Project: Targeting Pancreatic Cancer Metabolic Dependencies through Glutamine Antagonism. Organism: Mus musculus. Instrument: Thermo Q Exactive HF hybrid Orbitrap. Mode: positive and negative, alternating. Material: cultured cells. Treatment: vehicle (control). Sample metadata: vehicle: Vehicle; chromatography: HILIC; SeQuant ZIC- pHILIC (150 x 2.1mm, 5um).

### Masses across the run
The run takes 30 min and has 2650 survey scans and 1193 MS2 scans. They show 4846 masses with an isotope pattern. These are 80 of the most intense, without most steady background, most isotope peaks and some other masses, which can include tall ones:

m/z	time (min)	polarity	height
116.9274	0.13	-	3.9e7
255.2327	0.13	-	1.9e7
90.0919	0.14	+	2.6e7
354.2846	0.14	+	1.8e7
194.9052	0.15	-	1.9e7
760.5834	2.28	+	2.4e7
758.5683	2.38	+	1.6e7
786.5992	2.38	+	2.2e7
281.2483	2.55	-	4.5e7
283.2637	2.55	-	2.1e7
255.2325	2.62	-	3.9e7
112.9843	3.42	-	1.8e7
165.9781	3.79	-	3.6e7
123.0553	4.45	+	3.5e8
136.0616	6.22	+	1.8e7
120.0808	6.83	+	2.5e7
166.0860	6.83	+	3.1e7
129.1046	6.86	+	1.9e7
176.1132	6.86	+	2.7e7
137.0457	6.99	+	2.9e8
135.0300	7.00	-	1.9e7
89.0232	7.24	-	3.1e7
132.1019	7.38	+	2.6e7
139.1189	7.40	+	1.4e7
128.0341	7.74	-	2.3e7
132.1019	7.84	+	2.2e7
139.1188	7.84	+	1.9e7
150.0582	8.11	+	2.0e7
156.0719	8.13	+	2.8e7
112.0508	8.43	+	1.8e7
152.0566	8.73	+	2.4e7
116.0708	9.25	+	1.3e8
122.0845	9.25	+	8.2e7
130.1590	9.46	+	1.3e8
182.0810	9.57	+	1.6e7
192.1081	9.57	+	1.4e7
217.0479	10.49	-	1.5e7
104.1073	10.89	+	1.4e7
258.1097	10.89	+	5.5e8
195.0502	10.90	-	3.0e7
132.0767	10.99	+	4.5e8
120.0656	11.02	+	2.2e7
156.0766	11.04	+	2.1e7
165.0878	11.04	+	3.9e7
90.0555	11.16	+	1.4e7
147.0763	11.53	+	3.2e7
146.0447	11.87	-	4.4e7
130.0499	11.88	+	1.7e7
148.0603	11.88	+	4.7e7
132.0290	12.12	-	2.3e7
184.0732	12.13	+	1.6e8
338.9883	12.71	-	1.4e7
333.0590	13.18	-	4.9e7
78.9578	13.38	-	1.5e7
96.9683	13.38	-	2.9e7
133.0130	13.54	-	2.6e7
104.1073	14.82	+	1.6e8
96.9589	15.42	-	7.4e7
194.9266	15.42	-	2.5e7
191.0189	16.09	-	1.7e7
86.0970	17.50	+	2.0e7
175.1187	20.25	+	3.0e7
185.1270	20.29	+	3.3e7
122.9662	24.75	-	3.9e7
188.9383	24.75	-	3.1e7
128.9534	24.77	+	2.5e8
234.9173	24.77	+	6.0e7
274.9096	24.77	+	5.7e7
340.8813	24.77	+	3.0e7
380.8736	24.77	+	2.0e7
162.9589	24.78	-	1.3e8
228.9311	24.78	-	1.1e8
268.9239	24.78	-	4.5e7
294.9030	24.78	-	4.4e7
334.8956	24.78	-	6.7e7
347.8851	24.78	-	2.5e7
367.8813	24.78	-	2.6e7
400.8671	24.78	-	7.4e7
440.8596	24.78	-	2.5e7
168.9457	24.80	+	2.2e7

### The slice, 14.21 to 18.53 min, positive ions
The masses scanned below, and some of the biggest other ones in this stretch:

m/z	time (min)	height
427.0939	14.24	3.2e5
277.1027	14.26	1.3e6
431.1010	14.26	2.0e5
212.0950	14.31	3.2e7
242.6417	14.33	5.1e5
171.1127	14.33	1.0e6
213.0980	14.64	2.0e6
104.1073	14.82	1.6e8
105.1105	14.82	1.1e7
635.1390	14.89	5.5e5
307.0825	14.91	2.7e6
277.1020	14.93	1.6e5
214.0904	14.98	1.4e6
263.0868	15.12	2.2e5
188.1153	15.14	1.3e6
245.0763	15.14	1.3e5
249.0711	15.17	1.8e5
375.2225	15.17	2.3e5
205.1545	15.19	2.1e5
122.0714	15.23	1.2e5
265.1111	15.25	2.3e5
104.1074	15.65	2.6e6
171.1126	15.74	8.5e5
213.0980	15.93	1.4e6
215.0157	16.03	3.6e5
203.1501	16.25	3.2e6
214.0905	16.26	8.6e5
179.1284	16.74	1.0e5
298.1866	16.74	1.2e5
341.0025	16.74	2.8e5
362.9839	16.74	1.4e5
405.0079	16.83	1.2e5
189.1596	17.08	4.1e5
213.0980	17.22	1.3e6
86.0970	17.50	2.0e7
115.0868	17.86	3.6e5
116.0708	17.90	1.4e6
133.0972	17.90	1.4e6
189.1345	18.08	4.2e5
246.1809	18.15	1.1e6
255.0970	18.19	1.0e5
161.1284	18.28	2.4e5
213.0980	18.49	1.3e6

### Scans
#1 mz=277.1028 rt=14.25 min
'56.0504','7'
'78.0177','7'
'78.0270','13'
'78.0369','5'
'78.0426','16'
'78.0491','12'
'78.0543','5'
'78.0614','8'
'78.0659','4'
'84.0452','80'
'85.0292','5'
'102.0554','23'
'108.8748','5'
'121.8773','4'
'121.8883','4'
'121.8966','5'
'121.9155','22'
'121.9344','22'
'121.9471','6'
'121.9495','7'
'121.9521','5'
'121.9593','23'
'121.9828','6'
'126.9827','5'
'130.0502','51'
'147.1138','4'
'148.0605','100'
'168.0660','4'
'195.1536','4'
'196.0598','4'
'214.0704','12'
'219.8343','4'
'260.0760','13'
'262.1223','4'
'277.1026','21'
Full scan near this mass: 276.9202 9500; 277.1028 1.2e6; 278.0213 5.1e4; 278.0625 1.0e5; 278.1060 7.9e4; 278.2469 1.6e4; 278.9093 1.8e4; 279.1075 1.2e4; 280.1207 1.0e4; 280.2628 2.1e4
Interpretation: Tentatively .gamma.-Glutamyl-L-glutamic Acid, NC(CCC(=O)NC(CCC(=O)O)C(=O)O)C(=O)O (C10H16N2O7, [M+H]+). (p = 0.54). Class: Carboxylic acids and derivatives. This scan alone may not settle the call.
Structure candidates for C10H16N2O7 [M+H]+, most likely first: .gamma.-Glutamyl-L-glutamic Acid, NC(CCC(=O)NC(CCC(=O)O)C(=O)O)C(=O)O: 54% | Glu-glu, NC(CCC(=O)O)C(=O)NC(CCC(=O)O)C(=O)O: 15% | something else: 31%
Peak formulas, by exact mass: 56.0504 C3H6N+ | 84.0452 C4H6NO+ | 85.0292 C4H5O2+ | 102.0554 C4H8NO2+ | 130.0502 C5H8NO3+ | 148.0605 C5H10NO4+ | 277.1026 C10H17N2O7+ (precursor)

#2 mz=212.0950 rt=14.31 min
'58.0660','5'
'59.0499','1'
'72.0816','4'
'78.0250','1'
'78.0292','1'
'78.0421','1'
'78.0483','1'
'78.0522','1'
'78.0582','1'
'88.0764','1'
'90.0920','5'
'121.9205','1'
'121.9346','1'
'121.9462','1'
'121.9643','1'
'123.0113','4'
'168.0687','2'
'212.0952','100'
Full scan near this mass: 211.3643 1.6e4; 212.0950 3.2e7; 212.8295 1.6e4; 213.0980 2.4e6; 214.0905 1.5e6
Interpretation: Composition C7H18NO4S+; not identified further. (p = 0.96). Class: Organic sulfonic acids and derivatives. This scan alone may not settle the call.
Structure candidates for C7H17NO4S [M+H]+, most likely first: C[N+](C)(CCO)CCCS(=O)(=O)[O-]: 34% | something else: 66%
Peak formulas, by exact mass: 58.0660 C3H8N+ | 59.0499 C3H7O+ | 72.0816 C4H10N+ | 88.0764 C4H10NO+ | 90.0920 C4H12NO+ | 123.0113 C3H7O3S+ | 212.0952 C7H18NO4S+ (precursor)

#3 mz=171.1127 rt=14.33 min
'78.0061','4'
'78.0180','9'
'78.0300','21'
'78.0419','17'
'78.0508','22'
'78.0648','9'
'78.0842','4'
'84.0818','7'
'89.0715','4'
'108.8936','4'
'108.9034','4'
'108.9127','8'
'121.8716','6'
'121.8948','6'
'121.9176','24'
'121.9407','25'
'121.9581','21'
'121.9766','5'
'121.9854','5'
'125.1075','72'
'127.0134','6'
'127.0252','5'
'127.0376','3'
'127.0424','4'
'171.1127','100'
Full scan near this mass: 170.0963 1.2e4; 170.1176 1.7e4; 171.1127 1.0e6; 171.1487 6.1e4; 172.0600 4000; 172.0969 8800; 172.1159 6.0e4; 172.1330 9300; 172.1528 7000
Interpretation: Best ion formula, uncertain: C8H15N2O2+.

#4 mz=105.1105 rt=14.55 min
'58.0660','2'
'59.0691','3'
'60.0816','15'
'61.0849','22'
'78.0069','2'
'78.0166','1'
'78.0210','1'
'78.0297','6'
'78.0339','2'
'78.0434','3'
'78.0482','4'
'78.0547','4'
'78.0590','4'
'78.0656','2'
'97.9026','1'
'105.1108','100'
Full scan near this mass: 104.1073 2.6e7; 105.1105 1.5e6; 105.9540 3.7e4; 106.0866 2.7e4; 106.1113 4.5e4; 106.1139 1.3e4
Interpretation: Precursor loses C2H6O to 59.0691. Formula: undetermined. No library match.

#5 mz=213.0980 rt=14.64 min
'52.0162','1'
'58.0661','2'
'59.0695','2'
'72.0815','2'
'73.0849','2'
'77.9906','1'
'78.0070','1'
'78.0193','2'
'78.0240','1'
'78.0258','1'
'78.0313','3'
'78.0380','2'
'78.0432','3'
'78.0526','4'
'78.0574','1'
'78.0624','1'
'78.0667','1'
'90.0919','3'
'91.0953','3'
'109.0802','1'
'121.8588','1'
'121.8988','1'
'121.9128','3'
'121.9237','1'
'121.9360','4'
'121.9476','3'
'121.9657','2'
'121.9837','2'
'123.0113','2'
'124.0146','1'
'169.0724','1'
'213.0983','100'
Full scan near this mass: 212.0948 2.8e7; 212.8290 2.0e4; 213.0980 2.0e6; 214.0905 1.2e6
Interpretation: Composition C7H18NO4S+; not identified further. What was isolated is the M+1 isotope of that ion.

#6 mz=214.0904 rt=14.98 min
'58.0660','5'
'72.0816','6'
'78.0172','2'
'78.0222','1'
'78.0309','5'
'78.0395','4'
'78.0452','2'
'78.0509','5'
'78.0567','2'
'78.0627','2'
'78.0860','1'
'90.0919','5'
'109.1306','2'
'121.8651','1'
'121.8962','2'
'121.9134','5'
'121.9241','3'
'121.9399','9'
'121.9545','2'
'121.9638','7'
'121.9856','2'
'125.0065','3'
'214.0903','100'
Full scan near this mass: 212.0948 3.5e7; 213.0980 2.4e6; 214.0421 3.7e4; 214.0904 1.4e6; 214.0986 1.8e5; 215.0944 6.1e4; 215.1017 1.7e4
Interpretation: Formula: undetermined. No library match.

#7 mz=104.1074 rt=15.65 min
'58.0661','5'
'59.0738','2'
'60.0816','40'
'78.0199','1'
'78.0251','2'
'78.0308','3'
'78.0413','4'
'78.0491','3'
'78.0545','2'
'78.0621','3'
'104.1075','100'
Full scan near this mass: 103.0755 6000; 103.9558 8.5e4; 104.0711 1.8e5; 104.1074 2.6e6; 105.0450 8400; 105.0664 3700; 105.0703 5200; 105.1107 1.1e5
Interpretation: Precursor loses C2H6O to 58.0661. Formula: undetermined. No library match.

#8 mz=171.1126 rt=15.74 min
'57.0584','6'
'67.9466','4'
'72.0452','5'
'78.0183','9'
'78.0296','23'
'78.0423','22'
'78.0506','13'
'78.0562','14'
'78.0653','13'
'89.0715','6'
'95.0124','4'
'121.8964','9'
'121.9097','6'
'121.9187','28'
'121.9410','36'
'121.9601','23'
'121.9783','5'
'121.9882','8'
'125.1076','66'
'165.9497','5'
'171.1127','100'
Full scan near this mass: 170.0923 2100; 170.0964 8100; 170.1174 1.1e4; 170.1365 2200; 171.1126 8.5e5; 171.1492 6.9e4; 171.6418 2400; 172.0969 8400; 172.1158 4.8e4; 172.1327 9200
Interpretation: Best ion formula, uncertain: C8H15N2O2+.

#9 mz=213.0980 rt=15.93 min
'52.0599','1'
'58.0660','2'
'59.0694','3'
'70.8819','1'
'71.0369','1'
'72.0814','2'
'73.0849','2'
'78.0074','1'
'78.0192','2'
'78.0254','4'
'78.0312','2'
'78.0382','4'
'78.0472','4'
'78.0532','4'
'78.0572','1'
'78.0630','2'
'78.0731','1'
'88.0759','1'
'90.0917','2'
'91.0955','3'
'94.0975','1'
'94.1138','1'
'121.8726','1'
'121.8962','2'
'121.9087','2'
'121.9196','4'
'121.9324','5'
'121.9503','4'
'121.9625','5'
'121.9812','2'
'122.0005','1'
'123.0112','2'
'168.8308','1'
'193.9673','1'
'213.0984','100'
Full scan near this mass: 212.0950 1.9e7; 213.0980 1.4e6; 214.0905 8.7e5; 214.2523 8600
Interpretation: Best ion formula, uncertain: C7H18NO4S+. What was isolated is the M+1 isotope of that ion.

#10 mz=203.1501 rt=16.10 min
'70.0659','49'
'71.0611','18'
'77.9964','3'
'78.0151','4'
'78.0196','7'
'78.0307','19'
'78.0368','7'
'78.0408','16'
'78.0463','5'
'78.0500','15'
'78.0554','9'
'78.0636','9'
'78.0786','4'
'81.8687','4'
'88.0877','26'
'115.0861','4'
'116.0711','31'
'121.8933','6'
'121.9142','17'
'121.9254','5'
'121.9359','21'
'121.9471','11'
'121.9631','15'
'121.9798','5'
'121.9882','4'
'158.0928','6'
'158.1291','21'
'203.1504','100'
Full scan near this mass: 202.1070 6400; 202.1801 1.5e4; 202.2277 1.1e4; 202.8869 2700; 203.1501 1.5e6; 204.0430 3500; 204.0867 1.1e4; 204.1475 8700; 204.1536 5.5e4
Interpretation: Composition C8H19N4O2+; not identified further. (p = 0.99). Class: Carboxylic acids and derivatives.
Structure candidates for C8H18N4O2 [M+H]+, most likely first: N,N-dimethylarginine, [H]N=C(NCCCC(N)C(=O)O)N(C)C: 38% | Symmetric dimethylarginine, CN=C(NC)NCCCC(N)C(=O)O: 19% | CCNC(N)=NCCCC(N)C(=O)O: 5% | something else: 38%
Peak formulas, by exact mass: 70.0659 C4H8N+ | 71.0611 C3H7N2+ | 78.0463 C6H6+• | 78.0554 C2H8NO2+ | 88.0877 C3H10N3+ | 116.0711 C5H10NO2+ | 158.0928 C6H12N3O2+ | 158.1291 C7H16N3O+ | 203.1504 C8H19N4O2+ (precursor)

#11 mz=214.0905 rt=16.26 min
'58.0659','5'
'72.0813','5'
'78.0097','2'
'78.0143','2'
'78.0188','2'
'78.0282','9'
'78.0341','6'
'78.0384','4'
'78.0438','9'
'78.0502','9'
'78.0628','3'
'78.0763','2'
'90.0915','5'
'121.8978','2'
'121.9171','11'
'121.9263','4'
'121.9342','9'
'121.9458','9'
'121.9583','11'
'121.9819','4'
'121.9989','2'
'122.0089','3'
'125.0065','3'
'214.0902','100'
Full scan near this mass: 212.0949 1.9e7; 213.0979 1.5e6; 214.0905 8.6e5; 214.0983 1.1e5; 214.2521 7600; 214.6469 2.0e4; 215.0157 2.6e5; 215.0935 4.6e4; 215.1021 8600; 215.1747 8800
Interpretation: Formula: undetermined. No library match.

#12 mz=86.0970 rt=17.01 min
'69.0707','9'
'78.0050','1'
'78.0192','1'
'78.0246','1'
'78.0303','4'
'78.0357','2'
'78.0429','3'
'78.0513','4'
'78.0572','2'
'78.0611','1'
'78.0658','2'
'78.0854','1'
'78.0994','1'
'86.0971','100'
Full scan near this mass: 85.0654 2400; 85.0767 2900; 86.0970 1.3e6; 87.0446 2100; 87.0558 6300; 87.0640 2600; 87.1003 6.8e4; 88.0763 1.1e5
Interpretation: Best ion formula, uncertain: C5H12N+.

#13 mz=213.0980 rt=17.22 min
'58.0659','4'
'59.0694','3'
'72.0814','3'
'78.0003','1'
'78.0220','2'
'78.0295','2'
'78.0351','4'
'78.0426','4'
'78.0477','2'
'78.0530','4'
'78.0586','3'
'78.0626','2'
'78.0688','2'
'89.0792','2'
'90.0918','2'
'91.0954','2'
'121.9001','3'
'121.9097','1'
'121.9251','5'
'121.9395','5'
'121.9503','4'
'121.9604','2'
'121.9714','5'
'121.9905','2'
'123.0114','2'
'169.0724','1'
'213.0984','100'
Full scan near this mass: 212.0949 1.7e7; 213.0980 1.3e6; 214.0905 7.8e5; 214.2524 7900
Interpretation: Composition C7H18NO4S+; not identified further. What was isolated is the M+1 isotope of that ion.

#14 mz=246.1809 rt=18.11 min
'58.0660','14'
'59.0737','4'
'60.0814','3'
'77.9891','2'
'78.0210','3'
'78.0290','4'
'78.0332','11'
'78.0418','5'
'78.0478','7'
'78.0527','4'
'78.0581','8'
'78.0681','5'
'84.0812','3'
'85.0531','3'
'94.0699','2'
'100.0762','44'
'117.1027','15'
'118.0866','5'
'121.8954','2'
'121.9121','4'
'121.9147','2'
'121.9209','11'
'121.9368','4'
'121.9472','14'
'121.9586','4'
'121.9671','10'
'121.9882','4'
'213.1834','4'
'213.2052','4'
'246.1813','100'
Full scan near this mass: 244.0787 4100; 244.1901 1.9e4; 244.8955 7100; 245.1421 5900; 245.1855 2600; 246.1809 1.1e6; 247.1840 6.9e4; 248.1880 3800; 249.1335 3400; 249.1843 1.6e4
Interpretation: Best ion formula, uncertain: C11H24N3O3+. This spectrum alone may not be enough to confirm it. (p = 0.81).
Structure candidates for C11H24N3O3 [M]+, most likely first: C[N+](C)(C)CC(=O)NCCCCC(N)C(=O)O: 20% | C[N+](C)(C)CC(=O)NC(CCCCN)C(=O)O (in silico): 5% | something else: 75%
Peak formulas, by exact mass: 58.0660 C3H8N+ | 60.0814 C3H10N+ | 78.0478 C6H6+• | 84.0812 C5H10N+ | 100.0762 C5H10NO+ | 117.1027 C5H13N2O+ | 118.0866 C5H12NO2+ | 246.1813 C11H24N3O3+ (precursor)

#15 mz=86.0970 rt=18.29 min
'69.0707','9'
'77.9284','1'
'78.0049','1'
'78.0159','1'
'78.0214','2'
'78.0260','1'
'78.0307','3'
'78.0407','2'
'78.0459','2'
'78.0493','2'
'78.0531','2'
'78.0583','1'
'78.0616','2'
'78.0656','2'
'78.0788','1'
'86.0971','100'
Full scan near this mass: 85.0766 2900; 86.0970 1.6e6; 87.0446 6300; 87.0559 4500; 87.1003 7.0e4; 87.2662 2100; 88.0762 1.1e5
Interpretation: Best ion formula, uncertain: C5H12N+.

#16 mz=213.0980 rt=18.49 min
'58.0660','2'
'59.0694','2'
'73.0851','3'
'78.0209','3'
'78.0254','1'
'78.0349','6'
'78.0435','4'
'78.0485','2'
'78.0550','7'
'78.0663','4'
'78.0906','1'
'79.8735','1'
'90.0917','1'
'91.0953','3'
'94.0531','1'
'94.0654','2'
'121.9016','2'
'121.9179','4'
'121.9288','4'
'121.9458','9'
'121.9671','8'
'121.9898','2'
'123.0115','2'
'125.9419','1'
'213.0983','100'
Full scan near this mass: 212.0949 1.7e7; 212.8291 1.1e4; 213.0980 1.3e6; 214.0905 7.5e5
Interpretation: Best ion formula, uncertain: C7H18NO4S+. What was isolated is the M+1 isotope of that ion.

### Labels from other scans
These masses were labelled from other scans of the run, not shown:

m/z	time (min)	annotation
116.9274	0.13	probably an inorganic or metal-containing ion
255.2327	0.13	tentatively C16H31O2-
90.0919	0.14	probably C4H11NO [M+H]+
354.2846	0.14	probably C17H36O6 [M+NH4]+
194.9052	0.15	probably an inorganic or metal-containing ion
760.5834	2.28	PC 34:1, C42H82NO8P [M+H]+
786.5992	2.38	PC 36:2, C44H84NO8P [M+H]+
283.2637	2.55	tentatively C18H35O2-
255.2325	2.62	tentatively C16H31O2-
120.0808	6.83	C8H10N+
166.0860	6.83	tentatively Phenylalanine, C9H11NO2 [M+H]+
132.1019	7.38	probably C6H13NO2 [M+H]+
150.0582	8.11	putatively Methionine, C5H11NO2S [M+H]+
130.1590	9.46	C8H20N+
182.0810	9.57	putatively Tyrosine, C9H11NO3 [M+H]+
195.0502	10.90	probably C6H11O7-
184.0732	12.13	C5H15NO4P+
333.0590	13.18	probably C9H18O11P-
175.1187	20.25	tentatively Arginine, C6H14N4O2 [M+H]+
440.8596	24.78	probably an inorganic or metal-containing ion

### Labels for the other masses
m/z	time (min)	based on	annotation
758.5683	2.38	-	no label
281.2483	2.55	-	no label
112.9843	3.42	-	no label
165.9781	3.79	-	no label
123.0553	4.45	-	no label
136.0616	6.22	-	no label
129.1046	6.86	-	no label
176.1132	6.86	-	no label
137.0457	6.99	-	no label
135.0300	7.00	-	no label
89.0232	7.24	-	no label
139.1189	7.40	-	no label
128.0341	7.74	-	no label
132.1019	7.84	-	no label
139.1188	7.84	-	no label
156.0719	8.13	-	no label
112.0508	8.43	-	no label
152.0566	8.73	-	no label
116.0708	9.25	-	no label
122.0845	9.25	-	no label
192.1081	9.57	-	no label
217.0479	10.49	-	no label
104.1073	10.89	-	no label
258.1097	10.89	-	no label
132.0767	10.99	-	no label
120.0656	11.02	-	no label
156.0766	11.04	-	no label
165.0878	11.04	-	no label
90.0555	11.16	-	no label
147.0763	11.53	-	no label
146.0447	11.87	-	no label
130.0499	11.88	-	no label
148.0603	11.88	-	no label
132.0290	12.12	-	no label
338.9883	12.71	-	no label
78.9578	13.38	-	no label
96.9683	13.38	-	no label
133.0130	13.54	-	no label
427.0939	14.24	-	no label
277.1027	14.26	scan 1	tentatively .gamma.-Glutamyl-L-glutamic Acid, C10H16N2O7 [M+H]+
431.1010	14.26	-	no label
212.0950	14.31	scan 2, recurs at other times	probably C7H18NO4S+ (perhaps background, or a peak's tail)
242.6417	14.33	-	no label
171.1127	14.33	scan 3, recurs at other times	tentatively C8H15N2O2+ (perhaps background, or a peak's tail)
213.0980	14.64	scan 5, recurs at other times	perhaps an isotope peak of C7H18NO4S+ (perhaps background, or a peak's tail)
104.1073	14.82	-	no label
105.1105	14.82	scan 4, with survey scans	probably an isotope peak of 104.1073
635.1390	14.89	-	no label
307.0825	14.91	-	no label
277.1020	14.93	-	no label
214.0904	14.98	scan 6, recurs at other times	no label (perhaps background, or a peak's tail)
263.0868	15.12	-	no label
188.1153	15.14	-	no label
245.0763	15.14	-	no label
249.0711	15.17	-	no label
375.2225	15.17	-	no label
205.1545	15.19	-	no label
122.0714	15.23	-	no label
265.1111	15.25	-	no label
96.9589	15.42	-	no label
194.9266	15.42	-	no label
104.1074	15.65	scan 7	no label
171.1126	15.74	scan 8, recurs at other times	tentatively C8H15N2O2+ (perhaps background, or a peak's tail)
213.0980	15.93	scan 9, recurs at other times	perhaps an isotope peak of C7H18NO4S+ (perhaps background, or a peak's tail)
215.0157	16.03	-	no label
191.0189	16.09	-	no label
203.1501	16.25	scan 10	C8H19N4O2+
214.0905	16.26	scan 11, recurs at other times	no label (perhaps background, or a peak's tail)
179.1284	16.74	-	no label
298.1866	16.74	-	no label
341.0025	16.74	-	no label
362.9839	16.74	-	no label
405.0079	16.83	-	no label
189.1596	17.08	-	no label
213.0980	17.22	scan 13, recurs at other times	perhaps an isotope peak of C7H18NO4S+ (perhaps background, or a peak's tail)
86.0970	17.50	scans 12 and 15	tentatively C5H12N+
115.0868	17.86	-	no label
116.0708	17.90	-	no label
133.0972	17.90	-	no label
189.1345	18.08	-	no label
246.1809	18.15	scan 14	tentatively C11H24N3O3+
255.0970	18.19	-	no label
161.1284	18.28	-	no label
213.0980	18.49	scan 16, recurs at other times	perhaps an isotope peak of C7H18NO4S+ (perhaps background, or a peak's tail)
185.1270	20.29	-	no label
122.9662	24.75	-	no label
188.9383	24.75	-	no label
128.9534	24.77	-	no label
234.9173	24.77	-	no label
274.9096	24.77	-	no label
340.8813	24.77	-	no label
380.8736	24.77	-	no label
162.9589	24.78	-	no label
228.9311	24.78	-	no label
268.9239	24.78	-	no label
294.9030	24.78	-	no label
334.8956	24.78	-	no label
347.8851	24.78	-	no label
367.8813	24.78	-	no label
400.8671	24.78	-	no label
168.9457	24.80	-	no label